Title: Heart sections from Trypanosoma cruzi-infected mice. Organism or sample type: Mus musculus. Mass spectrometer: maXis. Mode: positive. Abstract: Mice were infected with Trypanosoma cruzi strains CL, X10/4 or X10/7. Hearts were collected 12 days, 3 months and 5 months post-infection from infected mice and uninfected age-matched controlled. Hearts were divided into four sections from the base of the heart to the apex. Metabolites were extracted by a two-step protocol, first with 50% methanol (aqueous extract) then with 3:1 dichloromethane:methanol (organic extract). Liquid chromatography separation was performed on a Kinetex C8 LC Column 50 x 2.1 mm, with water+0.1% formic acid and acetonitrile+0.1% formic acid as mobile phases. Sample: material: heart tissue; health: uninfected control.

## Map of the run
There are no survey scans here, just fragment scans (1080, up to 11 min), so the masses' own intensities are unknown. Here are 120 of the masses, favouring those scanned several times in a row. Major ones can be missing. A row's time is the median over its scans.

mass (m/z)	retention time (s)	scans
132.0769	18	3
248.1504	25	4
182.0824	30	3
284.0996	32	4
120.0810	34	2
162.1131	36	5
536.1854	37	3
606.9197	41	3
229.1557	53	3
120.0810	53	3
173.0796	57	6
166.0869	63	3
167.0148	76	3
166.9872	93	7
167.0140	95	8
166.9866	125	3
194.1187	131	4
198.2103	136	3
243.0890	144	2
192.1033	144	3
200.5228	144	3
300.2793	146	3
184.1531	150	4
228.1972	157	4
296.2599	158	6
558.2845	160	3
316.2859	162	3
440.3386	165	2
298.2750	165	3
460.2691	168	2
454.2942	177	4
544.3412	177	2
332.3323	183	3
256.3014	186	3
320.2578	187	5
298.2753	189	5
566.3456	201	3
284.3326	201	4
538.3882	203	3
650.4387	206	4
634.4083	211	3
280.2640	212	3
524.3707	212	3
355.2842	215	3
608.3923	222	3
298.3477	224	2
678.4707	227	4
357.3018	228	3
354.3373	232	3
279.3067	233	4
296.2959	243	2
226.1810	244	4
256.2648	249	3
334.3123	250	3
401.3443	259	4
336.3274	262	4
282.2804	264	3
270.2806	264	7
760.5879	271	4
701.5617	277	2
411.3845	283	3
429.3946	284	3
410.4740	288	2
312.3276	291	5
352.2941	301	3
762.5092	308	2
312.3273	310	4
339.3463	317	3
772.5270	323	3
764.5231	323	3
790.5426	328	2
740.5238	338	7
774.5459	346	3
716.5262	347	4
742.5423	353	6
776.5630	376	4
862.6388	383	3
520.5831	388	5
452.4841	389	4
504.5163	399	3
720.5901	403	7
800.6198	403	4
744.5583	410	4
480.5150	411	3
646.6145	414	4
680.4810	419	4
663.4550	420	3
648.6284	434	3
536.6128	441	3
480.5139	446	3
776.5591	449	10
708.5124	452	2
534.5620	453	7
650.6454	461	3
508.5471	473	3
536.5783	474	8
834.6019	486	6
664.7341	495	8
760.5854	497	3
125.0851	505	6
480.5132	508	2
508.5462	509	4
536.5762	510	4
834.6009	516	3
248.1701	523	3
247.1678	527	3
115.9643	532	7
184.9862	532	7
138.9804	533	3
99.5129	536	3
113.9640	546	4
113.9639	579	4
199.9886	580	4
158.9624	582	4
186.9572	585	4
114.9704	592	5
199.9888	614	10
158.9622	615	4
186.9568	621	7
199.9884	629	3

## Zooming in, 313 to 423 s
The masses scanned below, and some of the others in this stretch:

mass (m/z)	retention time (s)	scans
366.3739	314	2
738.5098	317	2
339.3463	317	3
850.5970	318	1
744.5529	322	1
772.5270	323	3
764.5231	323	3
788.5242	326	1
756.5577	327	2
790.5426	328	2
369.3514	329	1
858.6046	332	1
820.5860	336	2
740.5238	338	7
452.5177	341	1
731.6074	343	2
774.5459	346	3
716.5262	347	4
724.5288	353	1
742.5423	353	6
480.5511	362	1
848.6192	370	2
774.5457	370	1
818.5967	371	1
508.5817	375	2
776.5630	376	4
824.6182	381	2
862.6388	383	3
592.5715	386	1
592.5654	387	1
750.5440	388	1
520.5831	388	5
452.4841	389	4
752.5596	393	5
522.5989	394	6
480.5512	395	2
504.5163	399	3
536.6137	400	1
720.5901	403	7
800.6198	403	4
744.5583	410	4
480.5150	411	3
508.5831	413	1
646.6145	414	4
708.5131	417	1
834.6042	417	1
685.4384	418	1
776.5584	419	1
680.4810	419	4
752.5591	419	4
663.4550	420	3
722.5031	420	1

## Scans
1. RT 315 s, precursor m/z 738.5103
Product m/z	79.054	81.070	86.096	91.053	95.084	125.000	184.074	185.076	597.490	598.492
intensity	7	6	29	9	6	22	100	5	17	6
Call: The ion is C41H73NO8P+. Likely class: Glycerophospholipids.
Peak assignments: 597.490 C39H65O4+ (C2H8NO4P lost) | 95.084 C7H11+ | 91.053 C7H7+ | 86.096 C5H12N+ | 81.070 C6H9+ | 79.054 C6H7+

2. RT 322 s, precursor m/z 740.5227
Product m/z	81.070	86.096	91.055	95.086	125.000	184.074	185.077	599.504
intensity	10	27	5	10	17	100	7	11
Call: The ion is C41H75NO8P+. Likely class: Glycerophospholipids.
Peak assignments: 599.504 C39H67O4+ (C2H8NO4P lost) | 95.086 C7H11+ | 91.055 C7H7+ | 86.096 C5H12N+ | 81.070 C6H9+

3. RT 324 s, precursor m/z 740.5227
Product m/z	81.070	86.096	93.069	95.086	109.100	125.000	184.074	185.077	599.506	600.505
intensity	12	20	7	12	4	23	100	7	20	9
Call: The ion is C41H75NO8P+. Likely class: Glycerophospholipids.
Peak assignments: 599.506 C39H67O4+ (C2H8NO4P lost) | 95.086 C7H11+ | 93.069 C7H9+ | 86.096 C5H12N+ | 81.070 C6H9+

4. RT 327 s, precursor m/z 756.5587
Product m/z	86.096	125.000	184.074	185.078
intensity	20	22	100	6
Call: PC 34:3, C42H78NO8P, [M+H]+; phosphatidylcholine by its class-specific fragments.
Peak assignments: 86.096 C5H12N+

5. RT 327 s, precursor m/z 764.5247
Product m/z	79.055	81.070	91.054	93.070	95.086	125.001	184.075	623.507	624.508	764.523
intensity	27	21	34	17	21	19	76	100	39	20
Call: The ion is C43H75NO8P+. Likely class: Glycerophospholipids.
Peak assignments: 764.523 C43H75NO8P+ (precursor) | 623.507 C41H67O4+ (C2H8NO4P lost) | 95.086 C7H11+ | 93.070 C7H9+ | 91.054 C7H7+ | 81.070 C6H9+ | 79.055 C6H7+

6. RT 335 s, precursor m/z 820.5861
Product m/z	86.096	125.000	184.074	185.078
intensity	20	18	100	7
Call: The ion is C47H83NO8P+. Likely class: Glycerophospholipids.
Peak assignments: 86.096 C5H12N+

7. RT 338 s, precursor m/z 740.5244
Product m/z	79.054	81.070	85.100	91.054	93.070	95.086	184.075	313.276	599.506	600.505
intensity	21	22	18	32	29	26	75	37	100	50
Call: The ion is C41H75NO8P+. Likely class: Glycerophospholipids.
Peak assignments: 599.506 C39H67O4+ (C2H8NO4P lost) | 313.276 C19H37O3+ | 95.086 C7H11+ | 93.070 C7H9+ | 91.054 C7H7+ | 85.100 C6H13+ | 81.070 C6H9+ | 79.054 C6H7+

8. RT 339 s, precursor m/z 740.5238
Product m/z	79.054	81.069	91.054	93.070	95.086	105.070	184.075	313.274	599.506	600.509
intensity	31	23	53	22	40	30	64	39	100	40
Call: The ion is C41H75NO8P+. Likely class: Glycerophospholipids.
Peak assignments: 599.506 C39H67O4+ (C2H8NO4P lost) | 313.274 C19H37O3+ | 105.070 C8H9+ | 95.086 C7H11+ | 93.070 C7H9+ | 91.054 C7H7+ | 81.069 C6H9+ | 79.054 C6H7+

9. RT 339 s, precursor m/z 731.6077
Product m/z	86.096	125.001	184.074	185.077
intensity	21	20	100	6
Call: SM 36:1;O2, C41H83N2O6P, [M+H]+; sphingomyelin by its class-specific fragments.
Peak assignments: 86.096 C5H12N+

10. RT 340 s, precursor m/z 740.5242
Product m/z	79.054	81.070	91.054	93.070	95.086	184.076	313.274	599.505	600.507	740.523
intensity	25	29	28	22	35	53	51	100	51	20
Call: The ion is C41H75NO8P+. Likely class: Glycerophospholipids.
Peak assignments: 740.523 C41H75NO8P+ (precursor) | 600.507 C35H71NO4P+ (C6H4O4 lost) | 599.505 C39H67O4+ (C2H8NO4P lost) | 313.274 C19H37O3+ | 95.086 C7H11+ | 93.070 C7H9+ | 91.054 C7H7+ | 81.070 C6H9+ | 79.054 C6H7+

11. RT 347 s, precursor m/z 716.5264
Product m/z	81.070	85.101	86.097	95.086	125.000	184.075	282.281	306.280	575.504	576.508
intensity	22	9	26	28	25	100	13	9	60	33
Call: The ion is C39H75NO8P+. Likely class: Glycerophospholipids. This scan alone may not settle the call.
Peak assignments: 576.508 C33H71NO4P+ (C6H4O4 lost) | 575.504 C37H67O4+ (C2H8NO4P lost) | 306.280 C20H36NO+ | 282.281 C18H36NO+ | 95.086 C7H11+ | 86.097 C5H12N+ | 85.101 C6H13+ | 81.070 C6H9+

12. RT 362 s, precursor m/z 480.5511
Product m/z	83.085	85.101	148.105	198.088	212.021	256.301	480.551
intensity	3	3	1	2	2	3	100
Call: The ion is C33H70N+.
Ranked candidates for C33H69N [M+H]+: 0.18 2-hexyl-N-(2-hexyldecyl)-N-methyldecan-1-amine, CCCCCCCCC(CCCCCC)CN(C)CC(CCCCCC)CCCCCCCC | 0.12 N-hexadecyl-N-methylhexadecan-1-amine, CCCCCCCCCCCCCCCCN(C)CCCCCCCCCCCCCCCC | 0.04 CCC(CCCC(C)CCCC(C)C)CCN(C)CCC(CC)CCCC(C)CCCC(C)C | 0.66 other
Peak assignments: 480.551 C33H70N+ (precursor) | 256.301 C17H38N+ | 85.101 C6H13+ | 83.085 C6H11+

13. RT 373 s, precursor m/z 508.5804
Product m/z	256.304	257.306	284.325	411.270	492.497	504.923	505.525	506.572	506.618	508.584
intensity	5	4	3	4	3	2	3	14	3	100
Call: Ion formula probably C35H74N+.

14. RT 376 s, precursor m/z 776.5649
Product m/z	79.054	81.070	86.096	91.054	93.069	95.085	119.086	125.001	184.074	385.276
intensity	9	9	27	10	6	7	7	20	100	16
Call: Ion formula probably C45H79NO7P+. Likely class: Glycerophospholipids.
Peak assignments: 385.276 C25H37O3+ | 119.086 C9H11+ | 95.085 C7H11+ | 93.069 C7H9+ | 91.054 C7H7+ | 86.096 C5H12N+ | 81.070 C6H9+ | 79.054 C6H7+

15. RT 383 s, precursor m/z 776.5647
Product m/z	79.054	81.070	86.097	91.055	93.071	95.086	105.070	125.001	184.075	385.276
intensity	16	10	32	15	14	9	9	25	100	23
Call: Ion formula probably C45H79NO7P+. Likely class: Glycerophospholipids.
Peak assignments: 385.276 C25H37O3+ | 105.070 C8H9+ | 95.086 C7H11+ | 93.071 C7H9+ | 91.055 C7H7+ | 86.097 C5H12N+ | 81.070 C6H9+ | 79.054 C6H7+

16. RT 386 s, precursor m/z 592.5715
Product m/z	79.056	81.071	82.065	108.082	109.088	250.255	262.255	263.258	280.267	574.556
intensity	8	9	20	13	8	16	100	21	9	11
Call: Tentatively the lipid Cer 38:2;O2 (C38H73NO3, [M+H]+).
Peak assignments: 574.556 C38H72NO2+ (H2O lost) | 262.255 C18H32N+ | 250.255 C17H32N+ | 108.082 C7H10N+ | 82.065 C5H8N+ | 81.071 C6H9+

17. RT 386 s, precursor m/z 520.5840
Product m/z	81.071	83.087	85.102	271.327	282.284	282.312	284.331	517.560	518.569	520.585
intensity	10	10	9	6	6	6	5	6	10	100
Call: Low-mass fragments fit 85.102 C6H13+, 81.071 C6H9+.

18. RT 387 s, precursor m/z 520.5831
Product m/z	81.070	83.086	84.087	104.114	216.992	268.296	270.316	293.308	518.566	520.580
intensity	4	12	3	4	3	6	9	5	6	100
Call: Ion formula probably C36H74N+.

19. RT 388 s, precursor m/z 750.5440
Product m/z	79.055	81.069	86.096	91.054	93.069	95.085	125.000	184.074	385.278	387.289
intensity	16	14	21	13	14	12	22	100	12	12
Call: Ion formula probably C43H77NO7P+. Likely class: Glycerophospholipids.
Peak assignments: 387.289 C25H39O3+ | 95.085 C7H11+ | 93.069 C7H9+ | 91.054 C7H7+ | 86.096 C5H12N+ | 81.069 C6H9+ | 79.055 C6H7+

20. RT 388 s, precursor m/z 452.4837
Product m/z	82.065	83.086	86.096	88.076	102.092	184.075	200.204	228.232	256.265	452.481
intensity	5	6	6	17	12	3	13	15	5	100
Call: Likely formula C30H61NO ([M+H]+, ion C30H62NO+).
Ranked candidates for C30H61NO [M+H]+: 0.19 N-octadecyldodecanamide, CCCCCCCCCCCCCCCCCCNC(=O)CCCCCCCCCCC | 0.18 N-hexadecyltetradecanamide, CCCCCCCCCCCCCCCCNC(=O)CCCCCCCCCCCCC | 0.15 N-tetradecylhexadecanamide, CCCCCCCCCCCCCCCC(=O)NCCCCCCCCCCCCCC | 0.14 N-dodecyloctadecanamide, CCCCCCCCCCCCCCCCCC(=O)NCCCCCCCCCCCC | 0.34 other
Peak assignments: 452.481 C30H62NO+ (precursor) | 256.265 C16H34NO+ (C14H28 lost) | 228.232 C14H30NO+ | 102.092 C5H12NO+ | 88.076 C4H10NO+ | 86.096 C5H12N+ | 83.086 C6H11+ | 82.065 C5H8N+

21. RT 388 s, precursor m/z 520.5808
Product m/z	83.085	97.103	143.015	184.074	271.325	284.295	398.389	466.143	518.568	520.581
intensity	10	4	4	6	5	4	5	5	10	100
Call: Low-mass fragments fit 83.085 C6H11+.

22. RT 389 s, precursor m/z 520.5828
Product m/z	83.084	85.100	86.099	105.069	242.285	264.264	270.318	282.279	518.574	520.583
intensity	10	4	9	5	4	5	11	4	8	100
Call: Ion formula probably C36H74N+. Another ion of the same compound would help confirm this.

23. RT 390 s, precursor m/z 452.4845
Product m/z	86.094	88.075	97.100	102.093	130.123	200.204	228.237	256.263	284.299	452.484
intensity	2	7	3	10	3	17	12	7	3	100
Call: Ion formula probably C30H62NO+.

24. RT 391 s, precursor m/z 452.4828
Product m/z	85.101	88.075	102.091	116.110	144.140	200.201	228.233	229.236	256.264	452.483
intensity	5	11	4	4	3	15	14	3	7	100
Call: Likely formula C30H61NO ([M+H]+, ion C30H62NO+). Likely class: Fatty Acyls.
Ranked candidates for C30H61NO [M+H]+: 0.27 N-hexadecyltetradecanamide, CCCCCCCCCCCCCCCCNC(=O)CCCCCCCCCCCCC | 0.20 N-octadecyldodecanamide, CCCCCCCCCCCCCCCCCCNC(=O)CCCCCCCCCCC | 0.14 N-tetradecylhexadecanamide, CCCCCCCCCCCCCCCC(=O)NCCCCCCCCCCCCCC | 0.07 N-dodecyloctadecanamide, CCCCCCCCCCCCCCCCCC(=O)NCCCCCCCCCCCC | 0.32 other
Peak assignments: 452.483 C30H62NO+ (precursor) | 256.264 C16H34NO+ (C14H28 lost) | 228.233 C14H30NO+ | 200.201 C12H26NO+ | 102.091 C5H12NO+ | 88.075 C4H10NO+ | 85.101 C6H13+

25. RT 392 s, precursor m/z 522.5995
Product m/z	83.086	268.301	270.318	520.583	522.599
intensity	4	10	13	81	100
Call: Likely formula C36H75N ([M+H]+, ion C36H76N+).

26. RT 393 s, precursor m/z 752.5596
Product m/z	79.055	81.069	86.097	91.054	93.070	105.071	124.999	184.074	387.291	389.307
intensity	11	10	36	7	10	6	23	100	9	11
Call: The ion is C43H79NO7P+. Likely class: Glycerophospholipids. This scan alone may not settle the call.
Peak assignments: 389.307 C25H41O3+ | 387.291 C25H39O3+ | 105.071 C8H9+ | 93.070 C7H9+ | 91.054 C7H7+ | 86.097 C5H12N+ | 81.069 C6H9+ | 79.055 C6H7+

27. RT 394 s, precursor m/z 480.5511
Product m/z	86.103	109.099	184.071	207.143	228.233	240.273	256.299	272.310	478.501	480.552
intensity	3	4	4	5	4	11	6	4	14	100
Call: Ion formula probably C33H70N+.

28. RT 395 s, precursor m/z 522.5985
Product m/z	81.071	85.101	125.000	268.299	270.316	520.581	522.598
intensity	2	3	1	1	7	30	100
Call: The ion is C36H76N+.

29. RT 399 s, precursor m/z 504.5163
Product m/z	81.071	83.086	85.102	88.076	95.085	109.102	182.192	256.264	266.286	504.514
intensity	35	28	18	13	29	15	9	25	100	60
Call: Tentatively N-[(9Z,12Z)-octadeca-9,12-dienyl]hexadecanamide, CCCCCC=CCC=CCCCCCCCCNC(=O)CCCCCCCCCCCCCCC or a related isomer (C34H65NO, [M+H]+).
Peak assignments: 504.514 C34H66NO+ (precursor) | 266.286 C18H36N+ | 256.264 C16H34NO+ | 182.192 C12H24N+ | 109.102 C8H13+ | 95.085 C7H11+ | 88.076 C4H10NO+ | 85.102 C6H13+ | 83.086 C6H11+ | 81.071 C6H9+

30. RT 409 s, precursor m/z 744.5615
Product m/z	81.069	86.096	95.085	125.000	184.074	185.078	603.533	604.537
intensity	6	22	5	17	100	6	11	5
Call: Ion formula probably C41H79NO8P+. This scan alone may not settle the call.
Peak assignments: 603.533 C39H71O4+ (C2H8NO4P lost) | 95.085 C7H11+ | 86.096 C5H12N+ | 81.069 C6H9+

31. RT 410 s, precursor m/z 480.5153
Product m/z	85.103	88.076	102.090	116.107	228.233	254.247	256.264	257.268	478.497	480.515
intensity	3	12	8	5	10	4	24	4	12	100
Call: Likely formula C32H65NO ([M+H]+, ion C32H66NO+). Likely class: Fatty Acyls.
Peak assignments: 480.515 C32H66NO+ (precursor) | 256.264 C16H34NO+ | 254.247 C16H32NO+ | 228.233 C14H30NO+ | 116.107 C6H14NO+ | 102.090 C5H12NO+ | 88.076 C4H10NO+

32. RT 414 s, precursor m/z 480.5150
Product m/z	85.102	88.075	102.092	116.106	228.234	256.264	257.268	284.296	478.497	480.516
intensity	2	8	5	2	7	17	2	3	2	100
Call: Likely formula C32H65NO ([M+H]+, ion C32H66NO+). Likely class: Fatty Acyls.
Peak assignments: 480.516 C32H66NO+ (precursor) | 284.296 C18H38NO+ (C14H28 lost) | 256.264 C16H34NO+ | 228.234 C14H30NO+ | 116.106 C6H14NO+ | 102.092 C5H12NO+ | 88.075 C4H10NO+ | 85.102 C6H13+

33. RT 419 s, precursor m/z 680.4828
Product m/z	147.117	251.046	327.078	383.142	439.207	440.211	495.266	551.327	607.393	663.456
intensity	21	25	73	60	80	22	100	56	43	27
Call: [M+NH4]+ of C42H63O4P, probably Tris(2,4-di-tert-butylphenyl)phosphate, CC(C)(C)c1ccc(OP(=O)(Oc2ccc(C(C)(C)C)cc2C(C)(C)C)Oc2ccc(C(C)(C)C)cc2C(C)(C)C)c(C(C)(C)C)c1. Likely class: Organic phosphoric acids and derivatives.
Ranked candidates for C42H63O4P [M+NH4]+: 0.71 Tris(2,4-di-tert-butylphenyl)phosphate, CC(C)(C)c1ccc(OP(=O)(Oc2ccc(C(C)(C)C)cc2C(C)(C)C)Oc2ccc(C(C)(C)C)cc2C(C)(C)C)c(C(C)(C)C)c1 | 0.29 other
Peak assignments: 663.456 C42H64O4P+ (NH3 lost) | 607.393 C38H56O4P+ (C4H11N lost) | 551.327 C34H48O4P+ (C8H19N lost) | 495.266 C30H40O4P+ (C12H27N lost) | 439.207 C26H32O4P+ | 383.142 C22H24O4P+ | 251.046 C12H12O4P+ | 147.117 C11H15+

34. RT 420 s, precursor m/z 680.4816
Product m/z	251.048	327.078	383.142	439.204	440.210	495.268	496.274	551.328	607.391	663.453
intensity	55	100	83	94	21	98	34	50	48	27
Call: [M+NH4]+ of C42H63O4P, probably Tris(2,4-di-tert-butylphenyl)phosphate, CC(C)(C)c1ccc(OP(=O)(Oc2ccc(C(C)(C)C)cc2C(C)(C)C)Oc2ccc(C(C)(C)C)cc2C(C)(C)C)c(C(C)(C)C)c1. Likely class: Organic phosphoric acids and derivatives.
Ranked candidates for C42H63O4P [M+NH4]+: 0.71 Tris(2,4-di-tert-butylphenyl)phosphate, CC(C)(C)c1ccc(OP(=O)(Oc2ccc(C(C)(C)C)cc2C(C)(C)C)Oc2ccc(C(C)(C)C)cc2C(C)(C)C)c(C(C)(C)C)c1 | 0.29 other
Peak assignments: 663.453 C42H64O4P+ (NH3 lost) | 607.391 C38H56O4P+ (C4H11N lost) | 551.328 C34H48O4P+ (C8H19N lost) | 495.268 C30H40O4P+ (C12H27N lost) | 439.204 C26H32O4P+ | 383.142 C22H24O4P+

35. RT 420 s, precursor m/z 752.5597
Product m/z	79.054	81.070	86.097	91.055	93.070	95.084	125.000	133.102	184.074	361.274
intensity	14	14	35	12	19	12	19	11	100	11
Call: The ion is C43H79NO7P+. Likely class: Glycerophospholipids. This scan alone may not settle the call.
Peak assignments: 361.274 C23H37O3+ | 133.102 C10H13+ | 95.084 C7H11+ | 93.070 C7H9+ | 91.055 C7H7+ | 86.097 C5H12N+ | 81.070 C6H9+ | 79.054 C6H7+

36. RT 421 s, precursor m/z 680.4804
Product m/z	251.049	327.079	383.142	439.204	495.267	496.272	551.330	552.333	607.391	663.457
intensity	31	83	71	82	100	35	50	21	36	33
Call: [M+NH4]+ of C42H63O4P, probably Tris(2,4-di-tert-butylphenyl)phosphate, CC(C)(C)c1ccc(OP(=O)(Oc2ccc(C(C)(C)C)cc2C(C)(C)C)Oc2ccc(C(C)(C)C)cc2C(C)(C)C)c(C(C)(C)C)c1. Likely class: Organic phosphoric acids and derivatives.
Ranked candidates for C42H63O4P [M+NH4]+: 0.71 Tris(2,4-di-tert-butylphenyl)phosphate, CC(C)(C)c1ccc(OP(=O)(Oc2ccc(C(C)(C)C)cc2C(C)(C)C)Oc2ccc(C(C)(C)C)cc2C(C)(C)C)c(C(C)(C)C)c1 | 0.29 other
Peak assignments: 663.457 C42H64O4P+ (NH3 lost) | 607.391 C38H56O4P+ (C4H11N lost) | 551.330 C34H48O4P+ (C8H19N lost) | 495.267 C30H40O4P+ (C12H27N lost) | 439.204 C26H32O4P+ | 383.142 C22H24O4P+

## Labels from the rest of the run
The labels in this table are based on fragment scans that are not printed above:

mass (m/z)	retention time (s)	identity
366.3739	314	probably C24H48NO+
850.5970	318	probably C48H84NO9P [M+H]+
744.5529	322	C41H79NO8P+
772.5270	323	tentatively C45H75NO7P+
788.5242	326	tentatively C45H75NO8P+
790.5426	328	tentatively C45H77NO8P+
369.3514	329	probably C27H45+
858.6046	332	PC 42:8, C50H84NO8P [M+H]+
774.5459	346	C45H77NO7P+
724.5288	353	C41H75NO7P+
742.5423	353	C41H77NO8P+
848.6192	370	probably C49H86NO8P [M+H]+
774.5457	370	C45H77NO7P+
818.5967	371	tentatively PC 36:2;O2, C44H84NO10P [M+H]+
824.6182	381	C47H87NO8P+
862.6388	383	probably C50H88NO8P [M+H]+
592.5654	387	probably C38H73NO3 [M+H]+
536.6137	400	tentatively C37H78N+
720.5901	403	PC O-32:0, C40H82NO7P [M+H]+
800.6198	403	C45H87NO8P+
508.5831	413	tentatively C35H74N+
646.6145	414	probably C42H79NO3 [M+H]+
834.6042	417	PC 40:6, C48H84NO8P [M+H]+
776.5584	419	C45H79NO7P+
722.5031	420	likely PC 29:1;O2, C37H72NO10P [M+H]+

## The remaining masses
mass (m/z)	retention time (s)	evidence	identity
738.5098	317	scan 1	C41H73NO8P+
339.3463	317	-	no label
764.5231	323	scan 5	C43H75NO8P+
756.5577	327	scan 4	PC 34:3, C42H78NO8P [M+H]+
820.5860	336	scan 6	C47H83NO8P+
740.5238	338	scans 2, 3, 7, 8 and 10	C41H75NO8P+
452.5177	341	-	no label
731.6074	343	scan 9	SM 36:1;O2, C41H83N2O6P [M+H]+
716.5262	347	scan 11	probably C39H75NO8P+
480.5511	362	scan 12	C33H70N+
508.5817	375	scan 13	tentatively C35H74N+
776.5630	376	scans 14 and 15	tentatively C45H79NO7P+
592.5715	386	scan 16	tentatively Cer 38:2;O2, C38H73NO3 [M+H]+
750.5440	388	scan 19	tentatively C43H77NO7P+
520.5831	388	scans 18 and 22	tentatively C36H74N+
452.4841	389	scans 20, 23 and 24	probably C30H61NO [M+H]+
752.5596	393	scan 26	probably C43H79NO7P+
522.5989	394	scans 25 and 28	probably C36H75N [M+H]+
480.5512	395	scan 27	tentatively C33H70N+
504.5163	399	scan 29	tentatively N-[(9Z,12Z)-octadeca-9,12-dienyl]hexadecanamide or an isomer, C34H65NO [M+H]+
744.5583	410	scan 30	tentatively C41H79NO8P+
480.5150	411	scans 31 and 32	probably C32H65NO [M+H]+
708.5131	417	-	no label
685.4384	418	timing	probably [M+Na]+ of the molecule that gives 680.4810 (likely Tris(2,4-di-tert-butylphenyl)phosphate), usually a lab contaminant
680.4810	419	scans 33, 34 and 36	likely Tris(2,4-di-tert-butylphenyl)phosphate, C42H63O4P [M+NH4]+, usually a lab contaminant
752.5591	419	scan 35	probably C43H79NO7P+
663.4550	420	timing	probably [M+H]+ of the molecule that gives 680.4810 (likely Tris(2,4-di-tert-butylphenyl)phosphate), usually a lab contaminant

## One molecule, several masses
- At 419 s, 3 masses probably come from one molecule, likely Tris(2,4-di-tert-butylphenyl)phosphate (C42H63O4P), usually a lab contaminant: 680.4810 [M+NH4]+, 663.4550 [M+H]+ and 685.4384 [M+Na]+.